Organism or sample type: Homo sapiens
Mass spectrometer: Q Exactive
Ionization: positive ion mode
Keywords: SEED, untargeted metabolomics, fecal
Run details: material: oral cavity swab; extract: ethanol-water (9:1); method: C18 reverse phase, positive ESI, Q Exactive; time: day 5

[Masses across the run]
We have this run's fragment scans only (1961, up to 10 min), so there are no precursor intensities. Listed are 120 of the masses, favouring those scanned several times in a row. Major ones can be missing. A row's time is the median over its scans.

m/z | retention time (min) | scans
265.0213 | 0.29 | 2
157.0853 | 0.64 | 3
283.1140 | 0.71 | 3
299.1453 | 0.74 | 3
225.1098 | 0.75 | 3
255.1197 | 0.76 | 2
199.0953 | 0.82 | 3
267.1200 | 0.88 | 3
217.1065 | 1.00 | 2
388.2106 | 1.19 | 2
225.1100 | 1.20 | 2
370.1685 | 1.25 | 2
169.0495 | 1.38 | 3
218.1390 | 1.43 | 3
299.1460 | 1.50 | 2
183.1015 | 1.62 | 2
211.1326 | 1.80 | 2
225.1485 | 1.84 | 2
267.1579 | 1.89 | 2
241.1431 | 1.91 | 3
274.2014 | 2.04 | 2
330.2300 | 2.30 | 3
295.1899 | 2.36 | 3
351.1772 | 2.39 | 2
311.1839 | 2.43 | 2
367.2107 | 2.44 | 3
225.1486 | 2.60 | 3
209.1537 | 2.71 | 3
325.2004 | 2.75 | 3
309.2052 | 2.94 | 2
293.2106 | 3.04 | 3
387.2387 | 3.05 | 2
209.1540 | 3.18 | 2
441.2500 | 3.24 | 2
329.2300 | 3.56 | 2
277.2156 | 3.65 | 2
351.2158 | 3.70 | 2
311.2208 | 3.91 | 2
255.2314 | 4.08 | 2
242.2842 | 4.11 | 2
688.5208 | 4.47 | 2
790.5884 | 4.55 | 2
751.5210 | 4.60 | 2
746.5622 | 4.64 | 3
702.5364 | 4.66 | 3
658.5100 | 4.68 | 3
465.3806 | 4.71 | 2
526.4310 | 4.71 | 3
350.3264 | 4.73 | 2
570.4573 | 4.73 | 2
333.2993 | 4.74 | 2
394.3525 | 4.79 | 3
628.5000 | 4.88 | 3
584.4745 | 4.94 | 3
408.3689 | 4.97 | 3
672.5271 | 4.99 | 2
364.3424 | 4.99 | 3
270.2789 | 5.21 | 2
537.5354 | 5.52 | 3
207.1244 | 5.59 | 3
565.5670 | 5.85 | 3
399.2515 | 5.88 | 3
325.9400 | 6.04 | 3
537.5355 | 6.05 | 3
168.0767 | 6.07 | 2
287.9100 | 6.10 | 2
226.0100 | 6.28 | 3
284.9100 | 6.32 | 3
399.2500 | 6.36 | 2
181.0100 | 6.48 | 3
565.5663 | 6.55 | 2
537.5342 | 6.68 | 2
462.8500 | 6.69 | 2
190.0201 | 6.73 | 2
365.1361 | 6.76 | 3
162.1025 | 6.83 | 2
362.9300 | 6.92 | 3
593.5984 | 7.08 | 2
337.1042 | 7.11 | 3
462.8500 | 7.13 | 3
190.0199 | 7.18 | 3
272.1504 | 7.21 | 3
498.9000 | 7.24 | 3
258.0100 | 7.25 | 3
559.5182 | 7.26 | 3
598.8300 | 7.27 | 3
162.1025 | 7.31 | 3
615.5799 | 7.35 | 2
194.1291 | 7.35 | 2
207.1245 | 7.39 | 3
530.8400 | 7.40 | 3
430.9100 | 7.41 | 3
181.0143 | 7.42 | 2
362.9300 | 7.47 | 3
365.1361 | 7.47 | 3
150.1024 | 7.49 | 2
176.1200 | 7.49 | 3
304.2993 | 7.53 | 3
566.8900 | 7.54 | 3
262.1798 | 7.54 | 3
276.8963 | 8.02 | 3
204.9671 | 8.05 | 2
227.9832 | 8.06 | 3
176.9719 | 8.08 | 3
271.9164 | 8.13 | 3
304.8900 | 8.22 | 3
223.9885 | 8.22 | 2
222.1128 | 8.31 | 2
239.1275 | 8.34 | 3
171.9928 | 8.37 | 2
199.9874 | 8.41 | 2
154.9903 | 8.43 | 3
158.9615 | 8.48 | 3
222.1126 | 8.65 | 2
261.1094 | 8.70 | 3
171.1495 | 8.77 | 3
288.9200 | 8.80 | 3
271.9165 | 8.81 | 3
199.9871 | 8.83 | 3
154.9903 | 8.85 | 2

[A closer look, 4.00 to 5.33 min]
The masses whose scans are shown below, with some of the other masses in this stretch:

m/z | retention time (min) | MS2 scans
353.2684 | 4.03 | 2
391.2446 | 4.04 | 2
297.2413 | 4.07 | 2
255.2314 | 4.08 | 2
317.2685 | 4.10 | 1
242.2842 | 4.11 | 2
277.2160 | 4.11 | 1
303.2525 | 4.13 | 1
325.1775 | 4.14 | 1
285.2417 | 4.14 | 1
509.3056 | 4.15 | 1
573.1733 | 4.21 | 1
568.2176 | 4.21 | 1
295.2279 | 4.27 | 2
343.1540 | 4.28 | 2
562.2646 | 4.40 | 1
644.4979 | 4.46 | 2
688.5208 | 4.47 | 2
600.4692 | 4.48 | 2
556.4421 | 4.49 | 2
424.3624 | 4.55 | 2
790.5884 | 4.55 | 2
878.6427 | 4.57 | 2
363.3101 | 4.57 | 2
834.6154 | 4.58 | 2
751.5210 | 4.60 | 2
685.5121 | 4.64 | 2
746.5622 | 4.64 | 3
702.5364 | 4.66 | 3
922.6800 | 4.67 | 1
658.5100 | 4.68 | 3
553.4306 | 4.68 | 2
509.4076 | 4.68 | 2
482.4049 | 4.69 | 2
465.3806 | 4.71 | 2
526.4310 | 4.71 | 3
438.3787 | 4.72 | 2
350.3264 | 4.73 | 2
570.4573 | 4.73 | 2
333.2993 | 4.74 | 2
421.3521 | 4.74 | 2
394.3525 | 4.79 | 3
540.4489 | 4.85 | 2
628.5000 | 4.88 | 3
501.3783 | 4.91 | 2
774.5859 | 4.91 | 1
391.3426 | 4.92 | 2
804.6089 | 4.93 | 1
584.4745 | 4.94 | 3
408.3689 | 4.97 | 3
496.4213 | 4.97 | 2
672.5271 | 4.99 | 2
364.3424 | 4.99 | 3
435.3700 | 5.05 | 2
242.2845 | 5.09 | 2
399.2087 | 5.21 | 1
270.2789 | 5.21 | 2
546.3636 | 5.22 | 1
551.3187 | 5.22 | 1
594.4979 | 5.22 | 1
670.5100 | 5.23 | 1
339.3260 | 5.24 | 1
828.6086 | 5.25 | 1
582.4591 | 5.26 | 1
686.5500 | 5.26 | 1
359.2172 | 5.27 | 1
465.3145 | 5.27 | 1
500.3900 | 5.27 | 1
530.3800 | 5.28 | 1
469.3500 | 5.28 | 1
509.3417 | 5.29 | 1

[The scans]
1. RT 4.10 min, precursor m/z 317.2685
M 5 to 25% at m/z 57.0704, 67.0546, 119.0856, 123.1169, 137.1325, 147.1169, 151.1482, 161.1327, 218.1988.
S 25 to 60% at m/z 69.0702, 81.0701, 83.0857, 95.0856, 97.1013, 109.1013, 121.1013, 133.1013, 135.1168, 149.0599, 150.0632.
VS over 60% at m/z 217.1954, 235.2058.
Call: Likely formula C18H36O4 ([M+H]+, ion C18H37O4+).
Peaks: 57.0704 C4H9+ | 67.0546 C5H7+ | 69.0702 C5H9+ | 81.0701 C6H9+ | 83.0857 C6H11+ | 95.0856 C7H11+ | 97.1013 C7H13+ | 109.1013 C8H13+ | 119.0856 C9H11+ | 121.1013 C9H13+ | 123.1169 C9H15+ | 133.1013 C10H13+ | 135.1168 C10H15+ | 137.1325 C10H17+ | 147.1169 C11H15+ | 151.1482 C11H19+ | 161.1327 C12H17+ | 217.1954 C16H25+ | 235.2058 C16H27O+

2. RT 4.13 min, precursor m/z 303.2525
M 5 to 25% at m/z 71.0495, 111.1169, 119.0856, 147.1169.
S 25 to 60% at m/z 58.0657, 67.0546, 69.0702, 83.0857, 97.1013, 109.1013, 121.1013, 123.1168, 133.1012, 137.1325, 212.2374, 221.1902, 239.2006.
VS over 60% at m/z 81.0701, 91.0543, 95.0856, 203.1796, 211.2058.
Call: Likely formula C17H34O4 ([M+H]+, ion C17H35O4+).
Peaks: 67.0546 C5H7+ | 69.0702 C5H9+ | 71.0495 C4H7O+ | 81.0701 C6H9+ | 83.0857 C6H11+ | 91.0543 C7H7+ | 95.0856 C7H11+ | 97.1013 C7H13+ | 109.1013 C8H13+ | 111.1169 C8H15+ | 119.0856 C9H11+ | 121.1013 C9H13+ | 123.1168 C9H15+ | 133.1012 C10H13+ | 137.1325 C10H17+ | 147.1169 C11H15+ | 203.1796 C15H23+ | 211.2058 C14H27O+ loss of C3H8O3 | 221.1902 C15H25O+ | 239.2006 C15H27O2+

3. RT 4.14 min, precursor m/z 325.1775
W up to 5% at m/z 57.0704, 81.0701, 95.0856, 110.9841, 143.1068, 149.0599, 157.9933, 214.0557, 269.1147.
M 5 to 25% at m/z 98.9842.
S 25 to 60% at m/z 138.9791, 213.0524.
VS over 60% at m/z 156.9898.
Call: Likely formula C14H29O6P ([M+H]+, ion C14H30O6P+).
Peaks: 98.9842 H4O4P+ | 138.9791 C2H4O5P+ | 143.1068 C8H15O2+ | 156.9898 C2H6O6P+ | 213.0524 C6H14O6P+ | 269.1147 C10H22O6P+ loss of C4H8

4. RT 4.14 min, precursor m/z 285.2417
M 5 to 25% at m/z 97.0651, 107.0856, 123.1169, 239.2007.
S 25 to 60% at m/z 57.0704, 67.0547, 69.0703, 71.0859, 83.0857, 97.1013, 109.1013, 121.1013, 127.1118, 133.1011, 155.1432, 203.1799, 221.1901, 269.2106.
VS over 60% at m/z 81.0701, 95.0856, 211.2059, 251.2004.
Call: Appears at about the same time as scan 2, and the two masses fit one molecule, C17H34O4, as [M+H]+ there and [M+H-H2O]+ here. So this ion is probably C17H33O3+.
Peaks: 57.0704 C4H9+ | 67.0547 C5H7+ | 69.0703 C5H9+ | 71.0859 C5H11+ | 81.0701 C6H9+ | 83.0857 C6H11+ | 95.0856 C7H11+ | 97.0651 C6H9O+ | 97.1013 C7H13+ | 107.0856 C8H11+ | 109.1013 C8H13+ | 121.1013 C9H13+ | 123.1169 C9H15+ | 133.1011 C10H13+ | 155.1432 C10H19O+ | 221.1901 C15H25O+

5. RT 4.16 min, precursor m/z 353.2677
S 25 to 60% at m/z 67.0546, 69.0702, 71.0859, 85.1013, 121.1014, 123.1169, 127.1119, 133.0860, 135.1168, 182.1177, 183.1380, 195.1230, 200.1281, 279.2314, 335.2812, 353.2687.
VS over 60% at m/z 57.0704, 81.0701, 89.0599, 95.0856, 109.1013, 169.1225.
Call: Composition C21H37O4+; not identified further.
Peaks: 57.0704 C4H9+ | 67.0546 C5H7+ | 69.0702 C5H9+ | 71.0859 C5H11+ | 81.0701 C6H9+ | 85.1013 C6H13+ | 95.0856 C7H11+ | 109.1013 C8H13+ | 121.1014 C9H13+ | 123.1169 C9H15+ | 127.1119 C8H15O+ | 135.1168 C10H15+ | 169.1225 C10H17O2+ | 183.1380 C11H19O2+ | 279.2314 C18H31O2+ loss of C3H6O2 | 353.2687 precursor

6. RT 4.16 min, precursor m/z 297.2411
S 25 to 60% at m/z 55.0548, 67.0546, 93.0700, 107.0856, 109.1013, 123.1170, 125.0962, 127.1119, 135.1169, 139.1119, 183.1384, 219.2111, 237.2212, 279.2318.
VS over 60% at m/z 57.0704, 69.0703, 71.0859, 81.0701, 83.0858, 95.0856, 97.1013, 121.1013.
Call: Composition C18H33O3+; not identified further.
Peaks: 55.0548 C4H7+ | 57.0704 C4H9+ | 67.0546 C5H7+ | 69.0703 C5H9+ | 71.0859 C5H11+ | 81.0701 C6H9+ | 83.0858 C6H11+ | 93.0700 C7H9+ | 95.0856 C7H11+ | 97.1013 C7H13+ | 107.0856 C8H11+ | 109.1013 C8H13+ | 121.1013 C9H13+ | 123.1170 C9H15+ | 125.0962 C8H13O+ | 127.1119 C8H15O+ | 135.1169 C10H15+ | 139.1119 C9H15O+ | 183.1384 C11H19O2+ | 219.2111 C16H27+ loss of C2H6O3 | 237.2212 C16H29O+ loss of C2H4O2 | 279.2318 C18H31O2+ loss of H2O

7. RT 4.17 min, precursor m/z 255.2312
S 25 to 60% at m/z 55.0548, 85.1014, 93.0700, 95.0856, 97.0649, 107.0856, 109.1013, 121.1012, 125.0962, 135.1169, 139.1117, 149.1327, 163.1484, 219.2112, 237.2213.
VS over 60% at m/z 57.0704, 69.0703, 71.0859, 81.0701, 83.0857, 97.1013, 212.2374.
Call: Composition C16H31O2+; not identified further.
Peaks: 55.0548 C4H7+ | 57.0704 C4H9+ | 69.0703 C5H9+ | 71.0859 C5H11+ | 81.0701 C6H9+ | 83.0857 C6H11+ | 85.1014 C6H13+ | 93.0700 C7H9+ | 95.0856 C7H11+ | 97.0649 C6H9O+ | 97.1013 C7H13+ | 107.0856 C8H11+ | 109.1013 C8H13+ | 121.1012 C9H13+ | 125.0962 C8H13O+ | 135.1169 C10H15+ | 139.1117 C9H15O+ | 219.2112 C16H27+ loss of 2 H2O | 237.2213 C16H29O+ loss of H2O

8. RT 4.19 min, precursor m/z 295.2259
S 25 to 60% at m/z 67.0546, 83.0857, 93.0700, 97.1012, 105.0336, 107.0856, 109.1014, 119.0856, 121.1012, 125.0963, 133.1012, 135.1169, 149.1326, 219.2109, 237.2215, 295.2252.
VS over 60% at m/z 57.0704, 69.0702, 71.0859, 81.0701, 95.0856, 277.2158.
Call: Composition C18H31O3+; not identified further.
Peaks: 57.0704 C4H9+ | 67.0546 C5H7+ | 69.0702 C5H9+ | 71.0859 C5H11+ | 81.0701 C6H9+ | 83.0857 C6H11+ | 93.0700 C7H9+ | 95.0856 C7H11+ | 97.1012 C7H13+ | 105.0336 C7H5O+ | 107.0856 C8H11+ | 109.1014 C8H13+ | 119.0856 C9H11+ | 121.1012 C9H13+ | 125.0963 C8H13O+ | 133.1012 C10H13+ | 135.1169 C10H15+ | 149.1326 C11H17+ | 219.2109 C16H27+ loss of C2H4O3 | 237.2215 C16H29O+ loss of C2H2O2 | 277.2158 C18H29O2+ loss of H2O | 295.2252 precursor
Candidates for C18H32O4 [M+H-H2O]+, with the chance of each: CCCCCC(O)OC=CC=CCCCCCCCC(=O)O 4% | not listed 96%

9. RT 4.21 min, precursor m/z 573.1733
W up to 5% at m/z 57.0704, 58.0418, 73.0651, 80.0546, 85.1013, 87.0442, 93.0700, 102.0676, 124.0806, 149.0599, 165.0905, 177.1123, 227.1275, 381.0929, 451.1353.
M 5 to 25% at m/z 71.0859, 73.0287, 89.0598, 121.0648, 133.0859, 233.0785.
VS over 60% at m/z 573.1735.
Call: Likely formula C30H30O10 ([M+Na]+, ion C30H30NaO10+). Another ion of the same compound would help confirm this.
Peaks: 57.0704 C4H9+ | 71.0859 C5H11+ | 73.0287 C3H5O2+ | 73.0651 C4H9O+ | 85.1013 C6H13+ | 87.0442 C4H7O2+ | 89.0598 C4H9O2+ | 93.0700 C7H9+ | 121.0648 C8H9O+ | 133.0859 C6H13O3+ | 149.0599 C9H9O2+ | 165.0905 C10H13O2+ | 177.1123 C8H17O4+ | 227.1275 C12H19O4+ | 233.0785 C11H14NaO4+ | 381.0929 C19H18NaO7+ | 451.1353 C23H24NaO8+ | 573.1735 precursor

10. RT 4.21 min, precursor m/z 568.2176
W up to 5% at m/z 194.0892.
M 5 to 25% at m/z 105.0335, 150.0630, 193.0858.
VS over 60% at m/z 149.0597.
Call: Comes out with scan 9, and the two masses fit one molecule, C30H30O10, as [M+Na]+ there and [M+NH4]+ here. The ion is then C30H34NO10+.
Peaks: 105.0335 C7H5O+ | 149.0597 C9H9O2+ | 193.0858 C11H13O3+
Candidates for C30H30O10 [M+NH4]+, with the chance of each: O=C(OCCOCCOC(=O)c1ccccc1C(=O)OCCOCCOC(=O)c1ccccc1)c1ccccc1 (in silico) 19% | not listed 81%

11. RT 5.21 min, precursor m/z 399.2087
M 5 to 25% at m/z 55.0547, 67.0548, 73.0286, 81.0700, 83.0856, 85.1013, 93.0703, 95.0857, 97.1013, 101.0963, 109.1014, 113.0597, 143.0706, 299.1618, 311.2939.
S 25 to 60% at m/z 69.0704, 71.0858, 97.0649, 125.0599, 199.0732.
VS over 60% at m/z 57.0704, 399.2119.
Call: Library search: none. No formula scored well. By mass alone: 109.1014 C8H13+, 97.1013 C7H13+, 95.0857 C7H11+, 93.0703 C7H9+, 85.1013 C6H13+, 83.0856 C6H11+, 81.0700 C6H9+, 73.0286 C3H5O2+, 71.0858 C5H11+, 69.0704 C5H9+, 67.0548 C5H7+, 57.0704 C4H9+, 55.0547 C4H7+.

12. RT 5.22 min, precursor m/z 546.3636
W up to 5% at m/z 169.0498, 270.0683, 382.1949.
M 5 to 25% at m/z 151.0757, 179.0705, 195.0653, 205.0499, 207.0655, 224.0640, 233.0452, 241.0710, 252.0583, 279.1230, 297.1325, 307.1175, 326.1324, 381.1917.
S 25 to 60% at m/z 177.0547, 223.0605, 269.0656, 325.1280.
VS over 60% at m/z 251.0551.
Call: Likely formula C28H48O9 ([M+NH4]+, ion C28H52NO9+).
Peaks: 151.0757 C9H11O2+ | 169.0498 C8H9O4+ | 177.0547 C10H9O3+ | 179.0705 C10H11O3+ | 195.0653 C10H11O4+ | 205.0499 C11H9O4+ | 207.0655 C11H11O4+ | 223.0605 C11H11O5+ | 233.0452 C12H9O5+ | 241.0710 C11H13O6+ | 251.0551 C12H11O6+ | 269.0656 C12H13O7+ | 279.1230 C15H19O5+ | 297.1325 C15H21O6+

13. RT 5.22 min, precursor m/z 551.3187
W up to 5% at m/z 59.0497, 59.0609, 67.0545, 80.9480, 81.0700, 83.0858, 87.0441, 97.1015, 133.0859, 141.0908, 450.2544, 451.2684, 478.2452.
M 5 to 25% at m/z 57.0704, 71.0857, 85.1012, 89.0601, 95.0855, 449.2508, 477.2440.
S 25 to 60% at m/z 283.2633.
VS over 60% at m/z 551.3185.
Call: Appears at about the same time as scan 12, and together they fit one molecule, C28H48O9, as [M+NH4]+ there and [M+Na]+ here. That would make the ion C28H48NaO9+.
Peaks: 57.0704 C4H9+ | 59.0497 C3H7O+ | 67.0545 C5H7+ | 71.0857 C5H11+ | 81.0700 C6H9+ | 83.0858 C6H11+ | 85.1012 C6H13+ | 87.0441 C4H7O2+ | 89.0601 C4H9O2+ | 95.0855 C7H11+ | 97.1015 C7H13+ | 133.0859 C6H13O3+ | 141.0908 C8H13O2+ | 283.2633 C18H35O2+ | 477.2440 C24H38NaO8+ loss of C4H10O | 551.3185 precursor

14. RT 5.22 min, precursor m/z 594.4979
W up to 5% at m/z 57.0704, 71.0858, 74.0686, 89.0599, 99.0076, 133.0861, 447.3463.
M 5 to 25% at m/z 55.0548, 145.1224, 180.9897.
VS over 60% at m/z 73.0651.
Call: Best ion formula, uncertain: C32H68NO8+.
Peaks: 55.0548 C4H7+ | 57.0704 C4H9+ | 73.0651 C4H9O+ | 145.1224 C8H17O2+
Candidates for C32H64O8 [M+NH4]+, with the chance of each: 1,6,11,16,21,26,31,36-octaoxacyclotetracontane, C1CCOCCCCOCCCCOCCCCOCCCCOCCCCOCCCCOCCCCOC1 32% | not listed 68%

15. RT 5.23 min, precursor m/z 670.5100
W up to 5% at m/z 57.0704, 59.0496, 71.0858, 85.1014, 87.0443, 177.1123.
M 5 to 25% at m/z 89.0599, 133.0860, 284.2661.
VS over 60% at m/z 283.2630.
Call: Likely CCCCCCCCCCCCCCCC(=O)OCCOCCOCCOCCOCCOCCOCCOCCOCCO or a close isomer (C34H68O11, [M+NH4]+). Likely class: Fatty Acyls.
Peaks: 57.0704 C4H9+ | 71.0858 C5H11+ | 89.0599 C4H9O2+ | 133.0860 C6H13O3+ | 283.2630 C18H35O2+

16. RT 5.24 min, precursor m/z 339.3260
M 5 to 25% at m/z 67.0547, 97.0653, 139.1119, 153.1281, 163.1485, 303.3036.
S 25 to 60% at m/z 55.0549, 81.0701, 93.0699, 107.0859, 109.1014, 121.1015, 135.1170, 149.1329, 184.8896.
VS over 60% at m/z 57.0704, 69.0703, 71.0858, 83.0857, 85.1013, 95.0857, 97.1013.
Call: Likely formula C22H44O3 ([M+H-H2O]+, ion C22H43O2+).
Peaks: 55.0549 C4H7+ | 57.0704 C4H9+ | 67.0547 C5H7+ | 69.0703 C5H9+ | 71.0858 C5H11+ | 81.0701 C6H9+ | 83.0857 C6H11+ | 85.1013 C6H13+ | 93.0699 C7H9+ | 95.0857 C7H11+ | 97.0653 C6H9O+ | 97.1013 C7H13+ | 107.0859 C8H11+ | 109.1014 C8H13+ | 121.1015 C9H13+ | 135.1170 C10H15+ | 139.1119 C9H15O+ | 149.1329 C11H17+ | 153.1281 C10H17O+ | 163.1485 C12H19+ | 303.3036 C22H39+ loss of 2 H2O

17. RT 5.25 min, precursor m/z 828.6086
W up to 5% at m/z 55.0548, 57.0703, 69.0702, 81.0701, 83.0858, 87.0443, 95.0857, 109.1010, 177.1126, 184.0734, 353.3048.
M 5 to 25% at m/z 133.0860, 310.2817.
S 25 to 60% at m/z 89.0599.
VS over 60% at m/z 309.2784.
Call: [M+NH4]+ of C42H82O14; a weak lead is CCCCCCCCC=CCCCCCCCC(=O)OCCOCCOCCOCCOCCOCCOCCOCCOCCOCCOCCOCCO or something close to it.
Peaks: 87.0443 C4H7O2+ | 89.0599 C4H9O2+ | 95.0857 C7H11+ | 133.0860 C6H13O3+ | 177.1126 C8H17O4+ | 309.2784 C20H37O2+

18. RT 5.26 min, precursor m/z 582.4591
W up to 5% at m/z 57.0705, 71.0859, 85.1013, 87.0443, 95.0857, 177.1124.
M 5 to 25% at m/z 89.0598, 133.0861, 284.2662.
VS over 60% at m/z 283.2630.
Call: Likely CCCCCCCCCCCCCCCC(=O)OCCOCCOCCOCCOCCOCCOCCO or a close isomer (C30H60O9, [M+NH4]+).
Peaks: 57.0705 C4H9+ | 89.0598 C4H9O2+ | 133.0861 C6H13O3+ | 283.2630 C18H35O2+

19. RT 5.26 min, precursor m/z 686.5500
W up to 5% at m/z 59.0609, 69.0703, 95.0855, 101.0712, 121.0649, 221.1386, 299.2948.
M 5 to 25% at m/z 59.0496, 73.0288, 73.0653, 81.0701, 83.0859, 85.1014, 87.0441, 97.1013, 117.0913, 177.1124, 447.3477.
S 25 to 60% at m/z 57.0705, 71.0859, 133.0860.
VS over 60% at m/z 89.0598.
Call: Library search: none. No formula scored well. By mass alone: 97.1013 C7H13+, 89.0598 C4H9O2+, 87.0441 C4H7O2+, 85.1014 C6H13+, 83.0859 C6H11+, 81.0701 C6H9+, 73.0653 C4H9O+, 73.0288 C3H5O2+, 71.0859 C5H11+, 59.0496 C3H7O+, 57.0705 C4H9+.

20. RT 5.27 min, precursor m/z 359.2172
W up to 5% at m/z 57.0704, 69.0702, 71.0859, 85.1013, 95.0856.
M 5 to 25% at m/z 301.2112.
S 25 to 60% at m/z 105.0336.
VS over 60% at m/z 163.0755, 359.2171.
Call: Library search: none. Tentative formulas, best first: C17H31N2O6+ 0.43.

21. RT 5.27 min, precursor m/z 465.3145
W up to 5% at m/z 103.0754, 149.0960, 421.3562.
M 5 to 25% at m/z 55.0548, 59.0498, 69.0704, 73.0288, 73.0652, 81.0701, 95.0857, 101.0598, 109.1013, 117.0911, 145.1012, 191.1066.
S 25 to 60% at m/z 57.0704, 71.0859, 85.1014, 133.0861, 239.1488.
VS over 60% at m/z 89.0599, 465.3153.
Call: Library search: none. No formula scored well. By mass alone: 145.1012 C11H13+, 109.1013 C8H13+, 95.0857 C7H11+, 89.0599 C4H9O2+, 85.1014 C6H13+, 81.0701 C6H9+, 73.0652 C4H9O+, 73.0288 C3H5O2+, 71.0859 C5H11+, 69.0704 C5H9+, 59.0498 C3H7O+, 57.0704 C4H9+, 55.0548 C4H7+.

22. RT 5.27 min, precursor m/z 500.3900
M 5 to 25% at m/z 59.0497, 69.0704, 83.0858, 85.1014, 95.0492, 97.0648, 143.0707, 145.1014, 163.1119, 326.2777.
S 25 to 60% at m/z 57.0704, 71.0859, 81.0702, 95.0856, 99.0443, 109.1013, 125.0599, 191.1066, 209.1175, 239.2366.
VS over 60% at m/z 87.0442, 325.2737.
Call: Likely formula C28H50O6 ([M+NH4]+, ion C28H54NO6+).
Peaks: 57.0704 C4H9+ | 59.0497 C3H7O+ | 69.0704 C5H9+ | 71.0859 C5H11+ | 81.0702 C6H9+ | 83.0858 C6H11+ | 85.1014 C6H13+ | 87.0442 C4H7O2+ | 95.0492 C6H7O+ | 95.0856 C7H11+ | 97.0648 C6H9O+ | 99.0443 C5H7O2+ | 109.1013 C8H13+ | 125.0599 C7H9O2+ | 143.0707 C7H11O3+ | 145.1014 C11H13+ | 163.1119 C11H15O+ | 191.1066 C12H15O2+ | 209.1175 C12H17O3+ | 239.2366 C16H31O+ | 325.2737 C20H37O3+

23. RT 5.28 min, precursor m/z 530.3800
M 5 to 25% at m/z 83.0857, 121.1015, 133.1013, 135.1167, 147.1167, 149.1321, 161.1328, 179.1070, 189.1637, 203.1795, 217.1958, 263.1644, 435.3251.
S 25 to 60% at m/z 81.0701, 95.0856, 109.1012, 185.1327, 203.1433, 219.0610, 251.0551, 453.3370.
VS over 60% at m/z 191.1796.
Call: Likely formula C32H48O5 ([M+NH4]+, ion C32H52NO5+). This scan alone may not settle the call.
Peaks: 81.0701 C6H9+ | 83.0857 C6H11+ | 95.0856 C7H11+ | 109.1012 C8H13+ | 121.1015 C9H13+ | 133.1013 C10H13+ | 135.1167 C10H15+ | 147.1167 C11H15+ | 149.1321 C11H17+ | 161.1328 C12H17+ | 179.1070 C11H15O2+ | 185.1327 C14H17+ | 189.1637 C14H21+ | 191.1796 C14H23+ | 203.1433 C14H19O+ | 203.1795 C15H23+ | 217.1958 C16H25+ | 263.1644 C16H23O3+ | 435.3251 C30H43O2+ | 453.3370 C30H45O3+ loss of C2H7NO2

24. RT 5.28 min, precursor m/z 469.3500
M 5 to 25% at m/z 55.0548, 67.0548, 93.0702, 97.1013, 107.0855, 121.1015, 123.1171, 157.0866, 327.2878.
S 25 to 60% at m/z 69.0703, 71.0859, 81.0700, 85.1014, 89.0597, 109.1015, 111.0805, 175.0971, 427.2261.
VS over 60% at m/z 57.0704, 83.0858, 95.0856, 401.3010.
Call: Best ion formula, uncertain: C27H49O6+.
Peaks: 55.0548 C4H7+ | 57.0704 C4H9+ | 67.0548 C5H7+ | 69.0703 C5H9+ | 71.0859 C5H11+ | 81.0700 C6H9+ | 83.0858 C6H11+ | 85.1014 C6H13+ | 93.0702 C7H9+ | 95.0856 C7H11+ | 97.1013 C7H13+ | 107.0855 C8H11+ | 109.1015 C8H13+ | 111.0805 C7H11O+ | 121.1015 C9H13+ | 123.1171 C9H15+ | 157.0866 C8H13O3+ | 175.0971 C8H15O4+ | 327.2878 C20H39O3+

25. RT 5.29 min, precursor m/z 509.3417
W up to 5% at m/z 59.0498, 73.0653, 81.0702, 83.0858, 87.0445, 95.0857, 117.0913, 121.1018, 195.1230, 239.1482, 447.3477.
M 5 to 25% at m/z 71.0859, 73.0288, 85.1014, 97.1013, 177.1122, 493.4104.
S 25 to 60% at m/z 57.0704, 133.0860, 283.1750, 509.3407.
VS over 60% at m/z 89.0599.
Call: Best ion formula, uncertain: C27H50NaO7+. Another ion of the same compound would help confirm this.
Peaks: 57.0704 C4H9+ | 59.0498 C3H7O+ | 71.0859 C5H11+ | 73.0288 C3H5O2+ | 73.0653 C4H9O+ | 83.0858 C6H11+ | 85.1014 C6H13+ | 97.1013 C7H13+ | 117.0913 C6H13O2+ | 121.1018 C9H13+ | 283.1750 C12H27O7+ | 509.3407 precursor

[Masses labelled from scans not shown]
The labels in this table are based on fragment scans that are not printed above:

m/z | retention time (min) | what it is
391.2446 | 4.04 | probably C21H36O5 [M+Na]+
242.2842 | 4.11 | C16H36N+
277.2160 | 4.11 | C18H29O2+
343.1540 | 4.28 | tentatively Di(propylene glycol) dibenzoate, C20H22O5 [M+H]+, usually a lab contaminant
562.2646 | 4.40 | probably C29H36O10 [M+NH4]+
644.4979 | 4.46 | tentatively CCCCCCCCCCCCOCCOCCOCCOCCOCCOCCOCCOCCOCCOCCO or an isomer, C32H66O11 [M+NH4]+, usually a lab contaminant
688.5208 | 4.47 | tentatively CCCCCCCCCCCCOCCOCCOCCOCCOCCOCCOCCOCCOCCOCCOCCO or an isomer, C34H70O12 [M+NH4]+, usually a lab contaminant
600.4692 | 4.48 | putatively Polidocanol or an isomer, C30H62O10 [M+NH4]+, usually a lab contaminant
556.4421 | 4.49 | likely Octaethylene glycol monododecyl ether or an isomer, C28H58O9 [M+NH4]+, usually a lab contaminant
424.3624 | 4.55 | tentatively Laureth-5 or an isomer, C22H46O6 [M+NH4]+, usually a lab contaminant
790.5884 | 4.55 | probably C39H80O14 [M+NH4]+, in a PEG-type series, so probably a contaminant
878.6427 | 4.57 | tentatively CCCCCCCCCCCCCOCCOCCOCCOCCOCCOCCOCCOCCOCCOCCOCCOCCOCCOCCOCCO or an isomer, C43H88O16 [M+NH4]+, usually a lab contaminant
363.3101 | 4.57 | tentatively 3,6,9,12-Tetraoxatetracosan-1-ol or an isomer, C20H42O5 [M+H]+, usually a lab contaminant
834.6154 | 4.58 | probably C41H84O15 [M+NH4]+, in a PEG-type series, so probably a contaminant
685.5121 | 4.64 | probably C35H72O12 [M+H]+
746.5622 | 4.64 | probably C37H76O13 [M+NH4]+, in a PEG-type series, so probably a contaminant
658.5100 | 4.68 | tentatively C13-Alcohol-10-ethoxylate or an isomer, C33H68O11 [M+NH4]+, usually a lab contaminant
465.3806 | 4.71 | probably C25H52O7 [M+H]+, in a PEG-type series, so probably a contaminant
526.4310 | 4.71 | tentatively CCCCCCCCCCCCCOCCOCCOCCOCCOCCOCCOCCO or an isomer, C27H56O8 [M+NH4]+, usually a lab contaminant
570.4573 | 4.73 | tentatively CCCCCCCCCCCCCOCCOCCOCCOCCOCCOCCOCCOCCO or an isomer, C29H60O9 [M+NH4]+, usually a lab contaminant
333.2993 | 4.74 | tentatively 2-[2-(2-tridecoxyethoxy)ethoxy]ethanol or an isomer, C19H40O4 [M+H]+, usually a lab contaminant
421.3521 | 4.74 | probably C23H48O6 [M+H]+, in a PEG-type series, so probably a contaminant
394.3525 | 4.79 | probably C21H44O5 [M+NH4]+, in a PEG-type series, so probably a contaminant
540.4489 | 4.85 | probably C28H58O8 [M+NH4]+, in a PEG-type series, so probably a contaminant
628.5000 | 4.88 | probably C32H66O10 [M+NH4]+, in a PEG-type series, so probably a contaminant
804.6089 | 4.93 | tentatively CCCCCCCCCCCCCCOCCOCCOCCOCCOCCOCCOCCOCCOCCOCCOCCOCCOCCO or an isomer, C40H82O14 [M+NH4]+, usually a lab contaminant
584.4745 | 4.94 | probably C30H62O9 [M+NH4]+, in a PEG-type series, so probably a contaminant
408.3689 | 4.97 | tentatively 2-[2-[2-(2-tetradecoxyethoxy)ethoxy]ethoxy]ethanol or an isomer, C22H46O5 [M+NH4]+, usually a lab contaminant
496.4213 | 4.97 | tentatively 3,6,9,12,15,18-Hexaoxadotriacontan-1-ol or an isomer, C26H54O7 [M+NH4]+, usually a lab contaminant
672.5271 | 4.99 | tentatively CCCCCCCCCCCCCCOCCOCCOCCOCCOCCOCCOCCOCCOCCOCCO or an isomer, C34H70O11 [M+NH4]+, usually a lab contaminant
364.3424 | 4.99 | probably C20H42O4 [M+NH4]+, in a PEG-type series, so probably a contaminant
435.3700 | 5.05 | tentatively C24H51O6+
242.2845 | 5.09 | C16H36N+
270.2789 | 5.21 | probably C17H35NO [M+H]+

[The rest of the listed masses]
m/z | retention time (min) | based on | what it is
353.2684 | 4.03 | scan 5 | C21H37O4+
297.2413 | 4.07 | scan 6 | C18H33O3+
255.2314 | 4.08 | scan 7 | C16H31O2+
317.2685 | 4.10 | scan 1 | probably C18H36O4 [M+H]+
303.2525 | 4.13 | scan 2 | probably C17H34O4 [M+H]+
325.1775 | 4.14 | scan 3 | probably C14H29O6P [M+H]+
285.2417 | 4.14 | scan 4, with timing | probably [M+H-H2O]+ of the molecule that gives 303.2525 (C17H34O4)
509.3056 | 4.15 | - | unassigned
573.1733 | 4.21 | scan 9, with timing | probably [M+Na]+ of the molecule that gives 568.2176 (C30H30O10)
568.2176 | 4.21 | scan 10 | probably C30H30O10 [M+NH4]+
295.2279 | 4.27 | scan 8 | C18H31O3+
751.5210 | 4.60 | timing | probably [M+Na]+ of the molecule that gives 746.5622 (C37H76O13), in a PEG-type series, so probably a contaminant
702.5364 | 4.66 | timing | probably [M+NH4]+ of the molecule that gives 685.5121 (C35H72O12)
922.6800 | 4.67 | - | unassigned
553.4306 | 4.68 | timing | probably [M+H]+ of the molecule that gives 570.4573 (tentatively CCCCCCCCCCCCCOCCOCCOCCOCCOCCOCCOCCOCCO or an isomer), usually a lab contaminant
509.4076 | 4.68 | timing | probably [M+H]+ of the molecule that gives 526.4310 (tentatively CCCCCCCCCCCCCOCCOCCOCCOCCOCCOCCOCCO or an isomer), usually a lab contaminant
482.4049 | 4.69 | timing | probably [M+NH4]+ of the molecule that gives 465.3806 (C25H52O7), in a PEG-type series, so probably a contaminant
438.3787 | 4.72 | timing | probably [M+NH4]+ of the molecule that gives 421.3521 (C23H48O6), in a PEG-type series, so probably a contaminant
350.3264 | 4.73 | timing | probably [M+NH4]+ of the molecule that gives 333.2993 (tentatively 2-[2-(2-tridecoxyethoxy)ethoxy]ethanol or an isomer), usually a lab contaminant
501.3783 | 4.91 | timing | probably [M+Na]+ of the molecule that gives 496.4213 (tentatively 3,6,9,12,15,18-Hexaoxadotriacontan-1-ol or an isomer), usually a lab contaminant
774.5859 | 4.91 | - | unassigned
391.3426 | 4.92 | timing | probably [M+H]+ of the molecule that gives 408.3689 (C22H46O5), usually a lab contaminant
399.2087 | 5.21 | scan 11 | unassigned
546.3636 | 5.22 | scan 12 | probably C28H48O9 [M+NH4]+
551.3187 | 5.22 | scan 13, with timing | probably [M+Na]+ of the molecule that gives 546.3636 (C28H48O9)
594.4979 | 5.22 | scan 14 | tentatively C32H68NO8+
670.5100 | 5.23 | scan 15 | likely CCCCCCCCCCCCCCCC(=O)OCCOCCOCCOCCOCCOCCOCCOCCOCCO or an isomer, C34H68O11 [M+NH4]+, usually a lab contaminant
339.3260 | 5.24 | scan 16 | probably C22H44O3 [M+H-H2O]+
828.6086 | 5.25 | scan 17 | tentatively CCCCCCCCC=CCCCCCCCC(=O)OCCOCCOCCOCCOCCOCCOCCOCCOCCOCCOCCOCCO or an isomer, C42H82O14 [M+NH4]+, usually a lab contaminant
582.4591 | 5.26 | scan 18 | likely CCCCCCCCCCCCCCCC(=O)OCCOCCOCCOCCOCCOCCOCCO or an isomer, C30H60O9 [M+NH4]+, usually a lab contaminant
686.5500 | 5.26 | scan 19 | unassigned
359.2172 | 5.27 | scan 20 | unassigned
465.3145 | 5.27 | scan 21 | unassigned
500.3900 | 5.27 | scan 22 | probably C28H50O6 [M+NH4]+
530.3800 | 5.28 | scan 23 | probably C32H48O5 [M+NH4]+
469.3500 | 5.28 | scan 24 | tentatively C27H49O6+
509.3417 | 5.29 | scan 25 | tentatively C27H50NaO7+

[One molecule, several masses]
- At 4.13 min, 2 masses probably come from one molecule, C17H34O4: 303.2525 [M+H]+ and 285.2417 [M+H-H2O]+.
- At 4.21 min, 2 masses probably come from one molecule, C30H30O10: 568.2176 [M+NH4]+ and 573.1733 [M+Na]+.
- At 4.64 min, 2 masses probably come from one molecule, C35H72O12: 685.5121 [M+H]+ and 702.5364 [M+NH4]+.
- At 4.64 min, 2 masses probably come from one molecule, C37H76O13, in a PEG-type series, so probably a contaminant: 746.5622 [M+NH4]+ and 751.5210 [M+Na]+.
- At 4.71 min, 2 masses probably come from one molecule, C25H52O7, in a PEG-type series, so probably a contaminant: 465.3806 [M+H]+ and 482.4049 [M+NH4]+.
- At 4.71 min, 2 masses probably come from one molecule, tentatively CCCCCCCCCCCCCOCCOCCOCCOCCOCCOCCOCCO or an isomer (C27H56O8), usually a lab contaminant: 526.4310 [M+NH4]+ and 509.4076 [M+H]+.
- At 4.73 min, 2 masses probably come from one molecule, tentatively CCCCCCCCCCCCCOCCOCCOCCOCCOCCOCCOCCOCCO or an isomer (C29H60O9), usually a lab contaminant: 570.4573 [M+NH4]+ and 553.4306 [M+H]+.
- At 4.74 min, 2 masses probably come from one molecule, tentatively 2-[2-(2-tridecoxyethoxy)ethoxy]ethanol or an isomer (C19H40O4), usually a lab contaminant: 333.2993 [M+H]+ and 350.3264 [M+NH4]+.
- At 4.74 min, 2 masses probably come from one molecule, C23H48O6, in a PEG-type series, so probably a contaminant: 421.3521 [M+H]+ and 438.3787 [M+NH4]+.
- At 4.97 min, 2 masses probably come from one molecule, tentatively 2-[2-[2-(2-tetradecoxyethoxy)ethoxy]ethoxy]ethanol or an isomer (C22H46O5), usually a lab contaminant: 408.3689 [M+NH4]+ and 391.3426 [M+H]+.
- At 4.97 min, 2 masses probably come from one molecule, tentatively 3,6,9,12,15,18-Hexaoxadotriacontan-1-ol or an isomer (C26H54O7), usually a lab contaminant: 496.4213 [M+NH4]+ and 501.3783 [M+Na]+.
- At 5.22 min, 2 masses probably come from one molecule, C28H48O9: 546.3636 [M+NH4]+ and 551.3187 [M+Na]+.